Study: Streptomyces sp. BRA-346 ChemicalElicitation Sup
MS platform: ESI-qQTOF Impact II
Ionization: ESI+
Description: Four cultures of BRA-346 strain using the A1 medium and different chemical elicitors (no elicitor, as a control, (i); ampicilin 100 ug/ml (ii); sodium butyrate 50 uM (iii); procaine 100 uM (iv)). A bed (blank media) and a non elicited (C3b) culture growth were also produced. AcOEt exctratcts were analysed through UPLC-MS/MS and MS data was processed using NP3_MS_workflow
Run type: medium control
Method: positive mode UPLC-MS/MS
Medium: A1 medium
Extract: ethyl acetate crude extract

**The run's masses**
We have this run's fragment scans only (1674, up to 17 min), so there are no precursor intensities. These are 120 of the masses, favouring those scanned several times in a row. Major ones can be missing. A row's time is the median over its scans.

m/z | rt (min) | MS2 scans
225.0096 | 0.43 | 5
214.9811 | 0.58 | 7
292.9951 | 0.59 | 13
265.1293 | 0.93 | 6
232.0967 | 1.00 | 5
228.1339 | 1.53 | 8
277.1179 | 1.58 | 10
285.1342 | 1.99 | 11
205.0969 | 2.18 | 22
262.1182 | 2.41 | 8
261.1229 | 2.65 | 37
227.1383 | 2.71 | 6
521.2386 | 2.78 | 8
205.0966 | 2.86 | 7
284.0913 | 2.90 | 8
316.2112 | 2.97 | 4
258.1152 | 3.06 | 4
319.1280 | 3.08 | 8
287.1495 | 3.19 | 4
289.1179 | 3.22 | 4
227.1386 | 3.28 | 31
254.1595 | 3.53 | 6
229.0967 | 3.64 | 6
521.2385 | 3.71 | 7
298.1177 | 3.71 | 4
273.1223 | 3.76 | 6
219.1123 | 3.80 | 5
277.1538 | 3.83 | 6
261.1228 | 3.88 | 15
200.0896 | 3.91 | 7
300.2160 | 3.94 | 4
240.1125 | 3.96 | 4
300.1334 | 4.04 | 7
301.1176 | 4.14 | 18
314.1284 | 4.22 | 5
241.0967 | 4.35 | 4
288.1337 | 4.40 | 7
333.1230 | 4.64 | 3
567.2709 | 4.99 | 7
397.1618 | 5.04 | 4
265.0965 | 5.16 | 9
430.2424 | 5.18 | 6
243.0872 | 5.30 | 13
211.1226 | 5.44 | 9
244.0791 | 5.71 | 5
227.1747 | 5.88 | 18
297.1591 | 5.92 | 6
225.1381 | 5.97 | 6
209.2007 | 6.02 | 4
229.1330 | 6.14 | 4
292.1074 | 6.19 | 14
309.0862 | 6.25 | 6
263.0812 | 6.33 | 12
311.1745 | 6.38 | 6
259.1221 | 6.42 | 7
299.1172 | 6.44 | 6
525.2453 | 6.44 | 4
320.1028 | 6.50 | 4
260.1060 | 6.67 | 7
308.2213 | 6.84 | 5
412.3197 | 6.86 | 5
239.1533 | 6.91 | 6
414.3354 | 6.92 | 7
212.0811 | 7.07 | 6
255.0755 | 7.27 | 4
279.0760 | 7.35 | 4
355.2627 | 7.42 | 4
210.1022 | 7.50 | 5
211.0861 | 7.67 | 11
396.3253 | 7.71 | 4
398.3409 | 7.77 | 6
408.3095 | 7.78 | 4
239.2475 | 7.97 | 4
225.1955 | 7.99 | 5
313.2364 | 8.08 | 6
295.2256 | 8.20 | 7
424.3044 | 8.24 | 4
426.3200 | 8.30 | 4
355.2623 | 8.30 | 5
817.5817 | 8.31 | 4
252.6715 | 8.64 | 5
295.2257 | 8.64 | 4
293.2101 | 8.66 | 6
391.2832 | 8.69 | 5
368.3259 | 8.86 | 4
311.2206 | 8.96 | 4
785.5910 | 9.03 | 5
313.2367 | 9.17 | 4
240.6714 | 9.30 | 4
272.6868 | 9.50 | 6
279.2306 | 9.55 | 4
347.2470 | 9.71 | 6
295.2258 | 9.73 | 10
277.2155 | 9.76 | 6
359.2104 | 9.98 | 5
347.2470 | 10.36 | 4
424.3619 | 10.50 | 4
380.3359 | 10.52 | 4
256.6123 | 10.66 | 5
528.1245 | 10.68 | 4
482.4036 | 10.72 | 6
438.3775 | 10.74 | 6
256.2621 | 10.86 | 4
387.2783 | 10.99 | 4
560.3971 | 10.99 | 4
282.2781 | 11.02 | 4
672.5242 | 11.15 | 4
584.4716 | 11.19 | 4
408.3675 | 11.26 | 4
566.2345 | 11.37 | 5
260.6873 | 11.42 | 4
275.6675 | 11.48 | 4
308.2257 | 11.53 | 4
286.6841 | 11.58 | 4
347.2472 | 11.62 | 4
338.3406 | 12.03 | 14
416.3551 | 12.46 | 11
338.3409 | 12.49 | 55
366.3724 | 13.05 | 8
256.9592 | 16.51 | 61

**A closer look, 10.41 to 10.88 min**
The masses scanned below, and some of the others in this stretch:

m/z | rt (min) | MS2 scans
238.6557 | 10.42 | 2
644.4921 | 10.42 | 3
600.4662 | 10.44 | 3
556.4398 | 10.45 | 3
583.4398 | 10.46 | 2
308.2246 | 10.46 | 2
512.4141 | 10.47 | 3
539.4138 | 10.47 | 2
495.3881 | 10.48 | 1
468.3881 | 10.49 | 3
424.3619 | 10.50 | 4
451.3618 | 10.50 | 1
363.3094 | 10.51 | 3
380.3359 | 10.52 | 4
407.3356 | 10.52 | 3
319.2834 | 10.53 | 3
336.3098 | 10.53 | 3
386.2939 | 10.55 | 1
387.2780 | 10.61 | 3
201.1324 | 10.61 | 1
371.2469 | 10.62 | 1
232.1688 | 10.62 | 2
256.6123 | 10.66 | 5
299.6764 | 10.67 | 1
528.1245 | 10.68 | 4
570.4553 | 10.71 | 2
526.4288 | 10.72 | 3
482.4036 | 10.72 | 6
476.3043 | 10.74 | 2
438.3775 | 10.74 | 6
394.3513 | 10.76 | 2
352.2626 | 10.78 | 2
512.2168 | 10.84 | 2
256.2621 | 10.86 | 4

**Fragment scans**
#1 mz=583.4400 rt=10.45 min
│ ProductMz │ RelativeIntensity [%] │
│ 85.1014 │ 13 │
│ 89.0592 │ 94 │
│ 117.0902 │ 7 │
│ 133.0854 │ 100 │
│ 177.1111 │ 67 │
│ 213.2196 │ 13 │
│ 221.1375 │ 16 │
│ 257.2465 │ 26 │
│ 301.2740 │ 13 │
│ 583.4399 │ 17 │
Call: Tentatively Polidocanol, CCCCCCCCCCCCOCCOCCOCCOCCOCCOCCOCCOCCOCCO or a related isomer (C30H62O10, [M+H]+). Likely class: Organooxygen compounds.
Assigned peaks:
  85.1014 C6H13+
  89.0592 C4H9O2+
  117.0902 C6H13O2+
  133.0854 C6H13O3+
  177.1111 C8H17O4+
  221.1375 C10H21O5+
  257.2465 C16H33O2+
  301.2740 C18H37O3+
  583.4399 C30H63O10+ precursor

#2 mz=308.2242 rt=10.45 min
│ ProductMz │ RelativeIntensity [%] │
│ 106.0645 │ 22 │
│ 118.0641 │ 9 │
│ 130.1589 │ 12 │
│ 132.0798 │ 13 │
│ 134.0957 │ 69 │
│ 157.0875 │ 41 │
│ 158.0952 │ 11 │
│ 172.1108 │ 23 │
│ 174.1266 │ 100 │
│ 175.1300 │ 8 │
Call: Small ions: 130.1589 C8H20N+, 106.0645 C7H8N+. No formula scored well. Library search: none.

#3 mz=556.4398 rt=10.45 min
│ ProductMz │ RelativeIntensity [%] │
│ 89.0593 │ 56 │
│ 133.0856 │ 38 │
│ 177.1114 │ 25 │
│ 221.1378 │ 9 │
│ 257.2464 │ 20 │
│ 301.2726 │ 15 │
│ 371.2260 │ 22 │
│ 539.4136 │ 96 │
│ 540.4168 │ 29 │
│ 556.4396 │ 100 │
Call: Tentatively Octaethylene glycol monododecyl ether, CCCCCCCCCCCCOCCOCCOCCOCCOCCOCCOCCOCCO or a related isomer (C28H58O9, [M+NH4]+). Likely class: Organooxygen compounds.
Assigned peaks:
  89.0593 C4H9O2+
  133.0856 C6H13O3+
  177.1114 C8H17O4+
  221.1378 C10H21O5+
  257.2464 C16H33O2+
  301.2726 C18H37O3+
  371.2260 C16H35O9+
  539.4136 C28H59O9+ loss of NH3
  556.4396 C28H62NO9+ precursor

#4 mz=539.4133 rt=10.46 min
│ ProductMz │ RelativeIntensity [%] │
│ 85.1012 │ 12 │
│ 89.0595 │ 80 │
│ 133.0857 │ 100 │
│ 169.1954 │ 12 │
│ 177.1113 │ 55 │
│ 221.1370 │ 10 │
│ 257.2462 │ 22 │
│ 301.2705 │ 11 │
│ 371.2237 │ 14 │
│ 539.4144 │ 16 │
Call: Elutes with scan 3, and the two masses fit one molecule, C28H58O9, as [M+NH4]+ there and [M+H]+ here. Tentatively Octaethylene glycol monododecyl ether, CCCCCCCCCCCCOCCOCCOCCOCCOCCOCCOCCOCCO or a related isomer (C28H58O9, [M+H]+). Likely class: Organooxygen compounds.
Assigned peaks:
  85.1012 C6H13+
  89.0595 C4H9O2+
  133.0857 C6H13O3+
  169.1954 C12H25+
  177.1113 C8H17O4+
  221.1370 C10H21O5+
  257.2462 C16H33O2+
  539.4144 C28H59O9+ precursor

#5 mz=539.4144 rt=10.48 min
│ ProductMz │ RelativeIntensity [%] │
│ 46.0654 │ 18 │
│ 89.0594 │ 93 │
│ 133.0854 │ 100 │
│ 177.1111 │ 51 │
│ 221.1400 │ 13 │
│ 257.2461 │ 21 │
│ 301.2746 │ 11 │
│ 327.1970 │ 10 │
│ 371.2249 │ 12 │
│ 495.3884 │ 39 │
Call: Comes out with scan 3, and the two masses fit one molecule, C28H58O9, as [M+NH4]+ there and [M+H]+ here. So this ion is probably C28H59O9+.
Assigned peaks:
  89.0594 C4H9O2+
  133.0854 C6H13O3+
  177.1111 C8H17O4+
  257.2461 C16H33O2+
  371.2249 C16H35O9+
  495.3884 C26H55O8+ loss of C2H4O
Possible structures for C28H58O9 [M+H]+ (probability):
  Octaethylene glycol monododecyl ether, CCCCCCCCCCCCOCCOCCOCCOCCOCCOCCOCCOCCO 0.50
  none of these 0.50

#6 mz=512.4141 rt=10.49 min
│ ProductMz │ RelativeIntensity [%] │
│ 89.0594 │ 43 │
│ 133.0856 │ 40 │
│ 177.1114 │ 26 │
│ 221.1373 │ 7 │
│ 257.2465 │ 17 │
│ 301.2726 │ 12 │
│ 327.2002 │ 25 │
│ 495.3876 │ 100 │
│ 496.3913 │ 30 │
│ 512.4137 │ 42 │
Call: Tentatively Dodecylheptaglycol, CCCCCCCCCCCCOCCOCCOCCOCCOCCOCCOCCO or a related isomer (C26H54O8, [M+NH4]+). Likely class: Organooxygen compounds.
Assigned peaks:
  89.0594 C4H9O2+
  133.0856 C6H13O3+
  177.1114 C8H17O4+
  221.1373 C10H21O5+
  257.2465 C16H33O2+
  327.2002 C14H31O8+
  495.3876 C26H55O8+ loss of NH3
  512.4137 C26H58NO8+ precursor

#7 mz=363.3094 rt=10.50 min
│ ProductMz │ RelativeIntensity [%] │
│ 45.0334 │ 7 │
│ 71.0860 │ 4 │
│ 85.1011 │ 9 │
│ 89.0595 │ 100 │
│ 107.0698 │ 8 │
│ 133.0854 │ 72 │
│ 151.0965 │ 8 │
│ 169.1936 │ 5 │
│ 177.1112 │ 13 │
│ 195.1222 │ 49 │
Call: Ion formula C20H43O5+; adduct and structure open. Likely class: Organooxygen compounds.
Assigned peaks:
  45.0334 C2H5O+
  71.0860 C5H11+
  85.1011 C6H13+
  107.0698 C4H11O3+
  151.0965 C6H15O4+
  169.1936 C12H25+
  195.1222 C8H19O5+

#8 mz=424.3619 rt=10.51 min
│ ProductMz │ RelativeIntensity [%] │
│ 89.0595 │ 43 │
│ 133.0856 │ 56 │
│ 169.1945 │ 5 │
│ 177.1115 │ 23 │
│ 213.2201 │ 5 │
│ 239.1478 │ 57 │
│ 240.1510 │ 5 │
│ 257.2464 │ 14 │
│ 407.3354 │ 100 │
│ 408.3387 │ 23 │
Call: [M+NH4]+ of C22H46O6; probably Laureth-5, CCCCCCCCCCCCOCCOCCOCCOCCOCCO or a near isomer. Likely class: Organooxygen compounds.
Assigned peaks:
  169.1945 C12H25+
  213.2201 C14H29O+
  239.1478 C10H23O6+
  407.3354 C22H47O6+ loss of NH3

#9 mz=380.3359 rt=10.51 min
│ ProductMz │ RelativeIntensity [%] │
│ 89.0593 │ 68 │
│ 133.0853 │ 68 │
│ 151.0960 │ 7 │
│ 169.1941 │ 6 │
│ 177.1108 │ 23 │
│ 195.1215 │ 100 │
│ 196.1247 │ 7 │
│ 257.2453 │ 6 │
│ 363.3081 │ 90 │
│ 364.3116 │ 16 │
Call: [M+NH4]+ of C20H42O5; probably 3,6,9,12-Tetraoxatetracosan-1-ol, CCCCCCCCCCCCOCCOCCOCCOCCO or a near isomer. Likely class: Organooxygen compounds.
Assigned peaks:
  151.0960 C6H15O4+
  169.1941 C12H25+
  195.1215 C8H19O5+
  363.3081 C20H43O5+ loss of NH3

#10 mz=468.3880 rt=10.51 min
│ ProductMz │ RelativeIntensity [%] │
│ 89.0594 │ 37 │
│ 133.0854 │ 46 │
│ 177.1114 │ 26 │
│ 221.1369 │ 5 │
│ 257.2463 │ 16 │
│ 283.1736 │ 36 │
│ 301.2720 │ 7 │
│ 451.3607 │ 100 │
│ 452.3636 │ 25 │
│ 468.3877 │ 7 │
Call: [M+NH4]+ of C24H50O7; probably Hexaethylene glycol monododecyl ether, CCCCCCCCCCCCOCCOCCOCCOCCOCCOCCO or a near isomer. Likely class: Organooxygen compounds.
Assigned peaks:
  257.2463 C16H33O2+
  283.1736 C12H27O7+
  451.3607 C24H51O7+ loss of NH3
  468.3877 C24H54NO7+ precursor

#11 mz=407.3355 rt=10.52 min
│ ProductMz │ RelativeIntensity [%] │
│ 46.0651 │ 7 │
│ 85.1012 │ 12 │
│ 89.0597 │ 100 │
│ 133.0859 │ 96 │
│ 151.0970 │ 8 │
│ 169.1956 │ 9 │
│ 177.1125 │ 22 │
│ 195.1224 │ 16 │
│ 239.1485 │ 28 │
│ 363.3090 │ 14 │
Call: Appears at about the same time as scan 8, and together they fit one molecule, C22H46O6, as [M+NH4]+ there and [M+H]+ here. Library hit: Laureth-5; C22H46O6; [M+H]+; CCCCCCCCCCCCOCCOCCOCCOCCOCCO. Branching and double-bond position are not determined by this spectrum.
Assigned peaks:
  85.1012 C6H13+
  151.0970 C6H15O4+
  169.1956 C12H25+
  195.1224 C8H19O5+
  239.1485 C10H23O6+

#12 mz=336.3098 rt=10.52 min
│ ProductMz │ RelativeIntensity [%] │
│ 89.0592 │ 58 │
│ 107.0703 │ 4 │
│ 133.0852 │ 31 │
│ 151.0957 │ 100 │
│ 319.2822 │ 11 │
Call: [M+NH4]+ of C18H38O4; probably Triethylene Glycol Monododecyl Ether, CCCCCCCCCCCCOCCOCCOCCO or a near isomer. Likely class: Organooxygen compounds.
Assigned peaks:
  107.0703 C4H11O3+
  151.0957 C6H15O4+
  319.2822 C18H39O4+ loss of NH3

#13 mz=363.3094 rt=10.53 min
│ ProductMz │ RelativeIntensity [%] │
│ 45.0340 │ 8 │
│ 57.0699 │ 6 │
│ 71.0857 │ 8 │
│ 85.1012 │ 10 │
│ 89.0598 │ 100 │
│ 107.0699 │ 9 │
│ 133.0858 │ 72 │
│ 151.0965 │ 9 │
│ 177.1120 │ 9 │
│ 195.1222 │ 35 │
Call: Comes out with scan 9, and the two masses fit one molecule, C20H42O5, as [M+NH4]+ there and [M+H]+ here. The ion is then C20H43O5+.
Assigned peaks:
  45.0340 C2H5O+
  57.0699 C4H9+
  71.0857 C5H11+
  85.1012 C6H13+
  107.0699 C4H11O3+
  151.0965 C6H15O4+
  195.1222 C8H19O5+

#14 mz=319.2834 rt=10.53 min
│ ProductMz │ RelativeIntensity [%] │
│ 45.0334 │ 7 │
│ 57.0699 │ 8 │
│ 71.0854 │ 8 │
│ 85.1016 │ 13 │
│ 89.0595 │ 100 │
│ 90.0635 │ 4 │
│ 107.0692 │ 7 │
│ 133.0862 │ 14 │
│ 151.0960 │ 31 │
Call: Comes out with scan 12, and together they fit one molecule, C18H38O4, as [M+NH4]+ there and [M+H]+ here. [M+H]+ of Triethylene Glycol Monododecyl Ether (C18H38O4); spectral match. CCCCCCCCCCCCOCCOCCOCCO Chain isomers are possible.
Assigned peaks:
  57.0699 C4H9+
  71.0854 C5H11+
  85.1016 C6H13+
  107.0692 C4H11O3+
  151.0960 C6H15O4+

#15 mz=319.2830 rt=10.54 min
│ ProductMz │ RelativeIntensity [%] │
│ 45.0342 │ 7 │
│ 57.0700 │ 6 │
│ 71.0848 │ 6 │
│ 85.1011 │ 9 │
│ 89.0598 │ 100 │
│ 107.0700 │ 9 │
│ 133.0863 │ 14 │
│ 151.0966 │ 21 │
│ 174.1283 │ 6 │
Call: Comes out with scan 12, and the two masses fit one molecule, C18H38O4, as [M+NH4]+ there and [M+H]+ here. C18H38O4, seen as [M+H]+. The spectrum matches Triethylene Glycol Monododecyl Ether, CCCCCCCCCCCCOCCOCCOCCO (MSI level 2). Branching and double-bond position are not determined by this spectrum.
Assigned peaks:
  57.0700 C4H9+
  71.0848 C5H11+
  85.1011 C6H13+
  107.0700 C4H11O3+
  151.0966 C6H15O4+

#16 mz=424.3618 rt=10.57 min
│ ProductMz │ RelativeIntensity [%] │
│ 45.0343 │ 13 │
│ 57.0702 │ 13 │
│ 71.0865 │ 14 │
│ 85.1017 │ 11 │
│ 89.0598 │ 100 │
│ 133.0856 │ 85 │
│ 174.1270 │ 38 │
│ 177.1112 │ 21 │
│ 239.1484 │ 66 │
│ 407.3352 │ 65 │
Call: Ion formula C22H50NO6+; adduct and structure open. Likely class: Organooxygen compounds.
Assigned peaks:
  45.0343 C2H5O+
  57.0702 C4H9+
  85.1017 C6H13+
  174.1270 C12H16N+
  239.1484 C10H23O6+
  407.3352 C22H47O6+ loss of NH3

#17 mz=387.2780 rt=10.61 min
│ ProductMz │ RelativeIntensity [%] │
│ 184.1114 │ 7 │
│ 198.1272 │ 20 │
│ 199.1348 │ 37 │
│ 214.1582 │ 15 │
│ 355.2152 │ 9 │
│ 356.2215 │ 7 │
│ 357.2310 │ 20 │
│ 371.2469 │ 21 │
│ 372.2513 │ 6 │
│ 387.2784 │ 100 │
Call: Ranked ion formulas (unconfirmed): C27H35N2+ 0.76. Under C27H35N2+: fragments: 371.2469 C26H31N2+, 357.2310 C25H29N2+, 214.1582 C15H20N+, 198.1272 C14H16N+, 184.1114 C13H14N+. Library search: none.

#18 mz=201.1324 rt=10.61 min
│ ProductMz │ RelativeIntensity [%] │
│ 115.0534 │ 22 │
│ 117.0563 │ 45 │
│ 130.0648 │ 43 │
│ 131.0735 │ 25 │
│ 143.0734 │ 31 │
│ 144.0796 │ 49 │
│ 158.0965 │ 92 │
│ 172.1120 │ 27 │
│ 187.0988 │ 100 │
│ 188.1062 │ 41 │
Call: No formula scored well. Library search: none.

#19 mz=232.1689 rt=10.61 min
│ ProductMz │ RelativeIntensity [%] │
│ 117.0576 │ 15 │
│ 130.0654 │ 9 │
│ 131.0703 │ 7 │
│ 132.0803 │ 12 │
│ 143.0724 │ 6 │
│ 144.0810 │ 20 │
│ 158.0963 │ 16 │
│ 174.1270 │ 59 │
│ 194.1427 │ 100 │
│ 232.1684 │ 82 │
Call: Ion formula C15H22NO+; adduct and structure open.
Assigned peaks:
  117.0576 C8H7N+•
  130.0654 C9H8N+
  132.0803 C9H10N+
  144.0810 C10H10N+ loss of C5H12O
  158.0963 C11H12N+ loss of C4H10O
  174.1270 C12H16N+ loss of C3H6O
  232.1684 C15H22NO+ precursor

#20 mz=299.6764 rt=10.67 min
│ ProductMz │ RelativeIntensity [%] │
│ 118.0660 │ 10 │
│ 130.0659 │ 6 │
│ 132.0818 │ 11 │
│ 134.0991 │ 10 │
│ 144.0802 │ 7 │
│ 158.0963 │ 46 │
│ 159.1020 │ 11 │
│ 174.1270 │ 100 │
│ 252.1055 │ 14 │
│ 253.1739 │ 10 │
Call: No formula scored well. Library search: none.

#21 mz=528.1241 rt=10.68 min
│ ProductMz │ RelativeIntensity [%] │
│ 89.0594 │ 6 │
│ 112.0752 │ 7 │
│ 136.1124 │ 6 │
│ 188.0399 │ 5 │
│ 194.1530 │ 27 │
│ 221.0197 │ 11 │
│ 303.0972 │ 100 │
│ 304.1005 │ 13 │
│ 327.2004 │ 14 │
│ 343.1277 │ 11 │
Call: Ion C23H27N3NaO6S2+; neutral C23H27N3O6S2, RDBE 12; structure open.
Assigned peaks:
  112.0752 C6H10NO+
  136.1124 C9H14N+
  194.1530 C12H20NO+

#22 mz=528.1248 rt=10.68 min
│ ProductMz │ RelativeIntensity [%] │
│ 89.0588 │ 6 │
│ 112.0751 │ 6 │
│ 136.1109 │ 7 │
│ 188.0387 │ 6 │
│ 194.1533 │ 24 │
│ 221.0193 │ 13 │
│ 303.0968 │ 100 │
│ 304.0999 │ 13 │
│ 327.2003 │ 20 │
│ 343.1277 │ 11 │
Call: Level 4: C23H27N3O6S2 | [M+Na]+.
Assigned peaks:
  112.0751 C6H10NO+
  136.1109 C9H14N+
  194.1533 C12H20NO+

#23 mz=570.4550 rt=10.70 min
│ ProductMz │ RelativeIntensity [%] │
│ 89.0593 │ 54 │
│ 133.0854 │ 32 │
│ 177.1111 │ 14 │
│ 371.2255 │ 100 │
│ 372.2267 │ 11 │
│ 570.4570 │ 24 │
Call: C29H64NO9+; most likely C29H60O9 as [M+NH4]+. No structure assigned.
Assigned peaks:
  89.0593 C4H9O2+
  133.0854 C6H13O3+
  177.1111 C8H17O4+
  371.2255 C16H35O9+
  570.4570 C29H64NO9+ precursor
Possible structures for C29H60O9 [M+NH4]+ (probability):
  CCCCCCCCCCCC(C)OCCOCCOCCOCCOCCOCCOCCOCCO 0.23
  CCCCCCCCCCCCCOCCOCCOCCOCCOCCOCCOCCOCCO 0.06
  CCCCCCC(CCCCCC)OCCOCCOCCOCCOCCOCCOCCOCCO (in silico) 0.03
  none of these 0.68

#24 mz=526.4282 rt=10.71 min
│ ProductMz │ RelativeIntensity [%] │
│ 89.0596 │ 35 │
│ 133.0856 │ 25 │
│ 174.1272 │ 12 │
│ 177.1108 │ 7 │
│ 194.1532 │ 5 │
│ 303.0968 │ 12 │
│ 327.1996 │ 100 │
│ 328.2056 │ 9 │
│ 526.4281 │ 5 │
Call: C27H60NO8+; most likely C27H56O8 as [M+NH4]+. No structure assigned. Likely class: Organooxygen compounds.
Assigned peaks:
  174.1272 C12H16N+
  194.1532 C12H20NO+
  327.1996 C14H31O8+
  526.4281 C27H60NO8+ precursor
Possible structures for C27H56O8 [M+NH4]+ (probability):
  CCCCCCCCCCCC(C)OCCOCCOCCOCCOCCOCCOCCO (in silico) 0.07
  CCCCCCCCCCCCCOCCOCCOCCOCCOCCOCCOCCO 0.07
  none of these 0.86

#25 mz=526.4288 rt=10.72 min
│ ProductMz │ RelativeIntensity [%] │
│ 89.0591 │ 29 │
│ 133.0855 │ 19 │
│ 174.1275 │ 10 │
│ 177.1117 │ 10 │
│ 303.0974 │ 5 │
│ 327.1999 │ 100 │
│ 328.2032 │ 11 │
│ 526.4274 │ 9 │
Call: C27H60NO8+; most likely C27H56O8 as [M+NH4]+. No structure assigned.
Assigned peaks:
  174.1275 C12H16N+
  327.1999 C14H31O8+
  526.4274 C27H60NO8+ precursor
Possible structures for C27H56O8 [M+NH4]+ (probability):
  CCCCCCCCCCCC(C)OCCOCCOCCOCCOCCOCCOCCO (in silico) 0.07
  CCCCCCCCCCCCCOCCOCCOCCOCCOCCOCCOCCO 0.07
  none of these 0.86

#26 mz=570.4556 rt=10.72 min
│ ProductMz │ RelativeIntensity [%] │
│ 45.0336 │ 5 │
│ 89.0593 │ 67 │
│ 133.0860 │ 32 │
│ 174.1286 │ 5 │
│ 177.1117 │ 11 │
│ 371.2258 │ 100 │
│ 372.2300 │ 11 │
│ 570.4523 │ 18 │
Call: C29H64NO9+; most likely C29H60O9 as [M+NH4]+. No structure assigned.
Assigned peaks:
  45.0336 C2H5O+
  89.0593 C4H9O2+
  133.0860 C6H13O3+
  177.1117 C8H17O4+
  371.2258 C16H35O9+
  570.4523 C29H64NO9+ precursor
Possible structures for C29H60O9 [M+NH4]+ (probability):
  CCCCCCCCCCCC(C)OCCOCCOCCOCCOCCOCCOCCOCCO 0.26
  CCCCCCCCCCCCCOCCOCCOCCOCCOCCOCCOCCOCCO 0.14
  CCCCCCCCCCC(CC)OCCOCCOCCOCCOCCOCCOCCOCCO (in silico) 0.04
  CCCCCCC(CCCCCC)OCCOCCOCCOCCOCCOCCOCCOCCO (in silico) 0.03
  none of these 0.53

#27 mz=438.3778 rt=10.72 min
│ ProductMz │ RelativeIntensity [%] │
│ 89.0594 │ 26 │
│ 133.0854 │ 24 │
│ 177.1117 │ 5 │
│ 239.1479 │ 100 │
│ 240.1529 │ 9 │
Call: C23H52NO6+; most likely C23H48O6 as [M+NH4]+. No structure assigned. Likely class: Organooxygen compounds.
Assigned peaks:
  239.1479 C10H23O6+
Possible structures for C23H48O6 [M+NH4]+ (probability):
  2-[2-[2-[2-(2-tridecoxyethoxy)ethoxy]ethoxy]ethoxy]ethanol, CCCCCCCCCCCCCOCCOCCOCCOCCOCCO 0.13
  CCCCCCCCCCCC(C)OCCOCCOCCOCCOCCO (in silico) 0.08
  CCCCCCCC(CCCCC)OCCOCCOCCOCCOCCO 0.03
  none of these 0.76

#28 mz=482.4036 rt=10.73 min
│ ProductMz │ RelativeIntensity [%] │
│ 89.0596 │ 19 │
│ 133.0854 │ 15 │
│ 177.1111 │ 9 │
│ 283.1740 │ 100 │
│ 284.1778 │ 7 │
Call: C25H56NO7+; most likely C25H52O7 as [M+NH4]+. No structure assigned.
Assigned peaks:
  283.1740 C12H27O7+
Possible structures for C25H52O7 [M+NH4]+ (probability):
  CCCCCCCCCCCCCOCCOCCOCCOCCOCCOCCO 0.24
  CCCCCCCCCCCC(C)OCCOCCOCCOCCOCCOCCO (in silico) 0.08
  none of these 0.68

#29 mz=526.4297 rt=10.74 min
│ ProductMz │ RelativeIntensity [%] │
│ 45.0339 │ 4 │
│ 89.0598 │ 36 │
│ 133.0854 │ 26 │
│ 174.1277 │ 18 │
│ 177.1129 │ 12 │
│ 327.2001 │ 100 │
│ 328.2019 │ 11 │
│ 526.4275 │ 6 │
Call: C27H60NO8+; most likely C27H56O8 as [M+NH4]+. No structure assigned. Likely class: Organooxygen compounds.
Assigned peaks:
  45.0339 C2H5O+
  174.1277 C12H16N+
  327.2001 C14H31O8+
  526.4275 C27H60NO8+ precursor

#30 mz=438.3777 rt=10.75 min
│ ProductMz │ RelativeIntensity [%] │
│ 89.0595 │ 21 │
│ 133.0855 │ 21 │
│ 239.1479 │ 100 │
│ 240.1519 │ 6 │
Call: C23H52NO6+; most likely C23H48O6 as [M+NH4]+. No structure assigned. Likely class: Organooxygen compounds.
Assigned peaks:
  239.1479 C10H23O6+
Possible structures for C23H48O6 [M+NH4]+ (probability):
  2-[2-[2-[2-(2-tridecoxyethoxy)ethoxy]ethoxy]ethoxy]ethanol, CCCCCCCCCCCCCOCCOCCOCCOCCOCCO 0.13
  CCCCCCCCCCCC(C)OCCOCCOCCOCCOCCO (in silico) 0.08
  CCCCCCCC(CCCCC)OCCOCCOCCOCCOCCO 0.03
  none of these 0.76

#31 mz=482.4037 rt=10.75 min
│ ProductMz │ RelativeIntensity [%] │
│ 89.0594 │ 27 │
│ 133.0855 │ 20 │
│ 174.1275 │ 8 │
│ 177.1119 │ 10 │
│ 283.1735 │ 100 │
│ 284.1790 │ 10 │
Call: C25H56NO7+; most likely C25H52O7 as [M+NH4]+. No structure assigned.
Assigned peaks:
  174.1275 C12H16N+
  283.1735 C12H27O7+
Possible structures for C25H52O7 [M+NH4]+ (probability):
  CCCCCCCCCCCCCOCCOCCOCCOCCOCCOCCO 0.24
  CCCCCCCCCCCC(C)OCCOCCOCCOCCOCCOCCO (in silico) 0.08
  none of these 0.68

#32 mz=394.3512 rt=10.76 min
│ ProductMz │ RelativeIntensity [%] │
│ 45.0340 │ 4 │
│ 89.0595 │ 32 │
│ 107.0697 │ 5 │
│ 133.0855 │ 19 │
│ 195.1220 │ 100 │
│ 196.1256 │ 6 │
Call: C21H48NO5+; most likely C21H44O5 as [M+NH4]+. No structure assigned. Likely class: Organooxygen compounds.
Assigned peaks:
  45.0340 C2H5O+
  107.0697 C4H11O3+
  195.1220 C8H19O5+
Possible structures for C21H44O5 [M+NH4]+ (probability):
  2-[2-[2-(2-tridecoxyethoxy)ethoxy]ethoxy]ethanol, CCCCCCCCCCCCCOCCOCCOCCOCCO 0.13
  2-[2-[2-(2-tridecan-7-yloxyethoxy)ethoxy]ethoxy]ethanol, CCCCCCC(CCCCCC)OCCOCCOCCOCCO 0.06
  CCCCCCCCCCCC(C)OCCOCCOCCOCCO (in silico) 0.04
  none of these 0.77

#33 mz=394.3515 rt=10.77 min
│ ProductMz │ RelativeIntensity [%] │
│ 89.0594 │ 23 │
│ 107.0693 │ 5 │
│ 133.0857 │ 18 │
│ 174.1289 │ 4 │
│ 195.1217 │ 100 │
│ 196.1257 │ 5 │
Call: C21H48NO5+; most likely C21H44O5 as [M+NH4]+. No structure assigned. Likely class: Organooxygen compounds.
Assigned peaks:
  107.0693 C4H11O3+
  195.1217 C8H19O5+
Possible structures for C21H44O5 [M+NH4]+ (probability):
  2-[2-[2-(2-tridecoxyethoxy)ethoxy]ethoxy]ethanol, CCCCCCCCCCCCCOCCOCCOCCOCCO 0.13
  2-[2-[2-(2-tridecan-7-yloxyethoxy)ethoxy]ethoxy]ethanol, CCCCCCC(CCCCCC)OCCOCCOCCOCCO 0.06
  CCCCCCCCCCCC(C)OCCOCCOCCOCCO (in silico) 0.04
  none of these 0.77

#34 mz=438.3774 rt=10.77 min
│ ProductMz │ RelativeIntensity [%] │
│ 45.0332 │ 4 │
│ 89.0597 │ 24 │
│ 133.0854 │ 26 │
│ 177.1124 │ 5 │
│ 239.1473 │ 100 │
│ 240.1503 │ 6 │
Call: C23H52NO6+; most likely C23H48O6 as [M+NH4]+. No structure assigned. Likely class: Organooxygen compounds.
Assigned peaks:
  45.0332 C2H5O+
  239.1473 C10H23O6+
Possible structures for C23H48O6 [M+NH4]+ (probability):
  2-[2-[2-[2-(2-tridecoxyethoxy)ethoxy]ethoxy]ethoxy]ethanol, CCCCCCCCCCCCCOCCOCCOCCOCCOCCO 0.13
  CCCCCCCCCCCC(C)OCCOCCOCCOCCOCCO (in silico) 0.08
  CCCCCCCC(CCCCC)OCCOCCOCCOCCOCCO 0.03
  none of these 0.76

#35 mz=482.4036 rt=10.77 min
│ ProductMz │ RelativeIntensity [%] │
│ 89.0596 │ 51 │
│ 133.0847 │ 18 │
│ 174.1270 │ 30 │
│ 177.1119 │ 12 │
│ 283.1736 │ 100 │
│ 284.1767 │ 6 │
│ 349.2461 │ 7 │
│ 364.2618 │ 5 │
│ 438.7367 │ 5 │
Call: Ion formula C25H56NO7+; adduct and structure open.
Assigned peaks:
  174.1270 C12H16N+
  283.1736 C12H27O7+

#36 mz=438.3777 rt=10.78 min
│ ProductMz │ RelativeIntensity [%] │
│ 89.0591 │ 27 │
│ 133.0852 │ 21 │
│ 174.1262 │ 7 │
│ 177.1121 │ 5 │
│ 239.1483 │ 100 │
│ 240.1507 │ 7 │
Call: C23H52NO6+; most likely C23H48O6 as [M+NH4]+. No structure assigned. Likely class: Organooxygen compounds.
Assigned peaks:
  239.1483 C10H23O6+
Possible structures for C23H48O6 [M+NH4]+ (probability):
  2-[2-[2-[2-(2-tridecoxyethoxy)ethoxy]ethoxy]ethoxy]ethanol, CCCCCCCCCCCCCOCCOCCOCCOCCOCCO 0.13
  CCCCCCCCCCCC(C)OCCOCCOCCOCCOCCO (in silico) 0.08
  CCCCCCCC(CCCCC)OCCOCCOCCOCCOCCO 0.03
  none of these 0.76

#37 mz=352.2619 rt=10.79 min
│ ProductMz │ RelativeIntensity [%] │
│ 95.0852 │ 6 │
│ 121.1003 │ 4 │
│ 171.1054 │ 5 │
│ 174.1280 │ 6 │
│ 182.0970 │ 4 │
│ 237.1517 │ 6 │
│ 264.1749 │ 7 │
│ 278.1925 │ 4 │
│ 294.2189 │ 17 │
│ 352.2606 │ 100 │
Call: Small ions: 174.1280 C12H16N+, 121.1003 C9H13+, 95.0852 C7H11+. No formula scored well. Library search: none.

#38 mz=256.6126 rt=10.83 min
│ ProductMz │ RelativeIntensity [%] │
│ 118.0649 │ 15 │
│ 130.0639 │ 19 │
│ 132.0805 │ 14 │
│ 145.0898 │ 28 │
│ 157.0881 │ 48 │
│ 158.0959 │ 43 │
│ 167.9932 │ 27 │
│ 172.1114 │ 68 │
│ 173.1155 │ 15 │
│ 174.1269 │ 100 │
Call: No formula scored well. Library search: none.

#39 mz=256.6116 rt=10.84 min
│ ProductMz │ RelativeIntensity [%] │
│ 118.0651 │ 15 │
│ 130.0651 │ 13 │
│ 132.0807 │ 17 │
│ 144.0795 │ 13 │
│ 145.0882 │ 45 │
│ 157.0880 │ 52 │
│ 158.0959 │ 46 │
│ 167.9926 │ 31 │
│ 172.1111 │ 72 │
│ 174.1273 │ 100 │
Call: No formula scored well. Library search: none.

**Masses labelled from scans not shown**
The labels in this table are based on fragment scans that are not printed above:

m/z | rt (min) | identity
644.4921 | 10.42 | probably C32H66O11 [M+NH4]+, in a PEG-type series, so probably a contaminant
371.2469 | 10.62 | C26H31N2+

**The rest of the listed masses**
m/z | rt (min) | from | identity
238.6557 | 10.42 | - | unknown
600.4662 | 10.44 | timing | probably [M+NH4]+ of the molecule that gives 583.4398 (tentatively Polidocanol or an isomer), usually a lab contaminant
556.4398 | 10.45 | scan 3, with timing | probably [M+NH4]+ of the molecule that gives 539.4138 (tentatively Octaethylene glycol monododecyl ether or an isomer), usually a lab contaminant
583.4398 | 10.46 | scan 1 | tentatively Polidocanol or an isomer, C30H62O10 [M+H]+, usually a lab contaminant
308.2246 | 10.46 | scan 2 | unknown
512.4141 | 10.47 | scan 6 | tentatively Dodecylheptaglycol or an isomer, C26H54O8 [M+NH4]+, usually a lab contaminant
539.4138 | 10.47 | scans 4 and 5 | tentatively Octaethylene glycol monododecyl ether or an isomer, C28H58O9 [M+H]+, usually a lab contaminant
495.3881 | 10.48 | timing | probably [M+H]+ of the molecule that gives 512.4141 (tentatively Dodecylheptaglycol or an isomer), usually a lab contaminant
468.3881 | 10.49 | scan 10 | likely Hexaethylene glycol monododecyl ether or an isomer, C24H50O7 [M+NH4]+, usually a lab contaminant
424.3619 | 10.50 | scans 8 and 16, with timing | probably [M+NH4]+ of the molecule that gives 407.3356 (putatively Laureth-5 or an isomer), usually a lab contaminant
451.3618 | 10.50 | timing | probably [M+H]+ of the molecule that gives 468.3881 (likely Hexaethylene glycol monododecyl ether or an isomer), usually a lab contaminant
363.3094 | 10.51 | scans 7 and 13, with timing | probably [M+H]+ of the molecule that gives 380.3359 (likely 3,6,9,12-Tetraoxatetracosan-1-ol or an isomer), usually a lab contaminant
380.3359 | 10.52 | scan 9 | likely 3,6,9,12-Tetraoxatetracosan-1-ol or an isomer, C20H42O5 [M+NH4]+, usually a lab contaminant
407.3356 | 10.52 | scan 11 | putatively Laureth-5 or an isomer, C22H46O6 [M+H]+, usually a lab contaminant
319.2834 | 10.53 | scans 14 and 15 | putatively Triethylene Glycol Monododecyl Ether or an isomer, C18H38O4 [M+H]+, usually a lab contaminant
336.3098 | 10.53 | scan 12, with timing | probably [M+NH4]+ of the molecule that gives 319.2834 (putatively Triethylene Glycol Monododecyl Ether or an isomer), usually a lab contaminant
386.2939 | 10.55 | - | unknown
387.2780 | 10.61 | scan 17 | unknown
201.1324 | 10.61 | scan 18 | unknown
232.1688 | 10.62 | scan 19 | C15H22NO+
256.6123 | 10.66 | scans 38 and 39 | unknown
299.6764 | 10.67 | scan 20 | unknown
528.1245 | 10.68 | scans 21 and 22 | probably C23H27N3O6S2 [M+Na]+
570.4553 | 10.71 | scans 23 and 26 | probably C29H60O9 [M+NH4]+, in a PEG-type series, so probably a contaminant
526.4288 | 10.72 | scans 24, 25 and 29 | probably C27H56O8 [M+NH4]+, in a PEG-type series, so probably a contaminant
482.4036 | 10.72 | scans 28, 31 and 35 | probably C25H52O7 [M+NH4]+, in a PEG-type series, so probably a contaminant
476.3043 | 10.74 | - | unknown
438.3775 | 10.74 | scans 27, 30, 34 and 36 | probably C23H48O6 [M+NH4]+, in a PEG-type series, so probably a contaminant
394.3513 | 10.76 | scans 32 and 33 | probably C21H44O5 [M+NH4]+, in a PEG-type series, so probably a contaminant
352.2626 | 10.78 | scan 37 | unknown
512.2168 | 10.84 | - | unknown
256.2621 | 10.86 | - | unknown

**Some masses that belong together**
- At 10.46 min, 2 masses probably come from one molecule, tentatively Polidocanol or an isomer (C30H62O10), usually a lab contaminant: 583.4398 [M+H]+ and 600.4662 [M+NH4]+.
- At 10.47 min, 2 masses probably come from one molecule, tentatively Dodecylheptaglycol or an isomer (C26H54O8), usually a lab contaminant: 512.4141 [M+NH4]+ and 495.3881 [M+H]+.
- At 10.47 min, 2 masses probably come from one molecule, tentatively Octaethylene glycol monododecyl ether or an isomer (C28H58O9), usually a lab contaminant: 539.4138 [M+H]+ and 556.4398 [M+NH4]+.
- At 10.49 min, 2 masses probably come from one molecule, likely Hexaethylene glycol monododecyl ether or an isomer (C24H50O7), usually a lab contaminant: 468.3881 [M+NH4]+ and 451.3618 [M+H]+.
- At 10.52 min, 2 masses probably come from one molecule, likely 3,6,9,12-Tetraoxatetracosan-1-ol or an isomer (C20H42O5), usually a lab contaminant: 380.3359 [M+NH4]+ and 363.3094 [M+H]+.
- At 10.52 min, 2 masses probably come from one molecule, putatively Laureth-5 or an isomer (C22H46O6), usually a lab contaminant: 407.3356 [M+H]+ and 424.3619 [M+NH4]+.
- At 10.53 min, 2 masses probably come from one molecule, putatively Triethylene Glycol Monododecyl Ether or an isomer (C18H38O4), usually a lab contaminant: 319.2834 [M+H]+ and 336.3098 [M+NH4]+.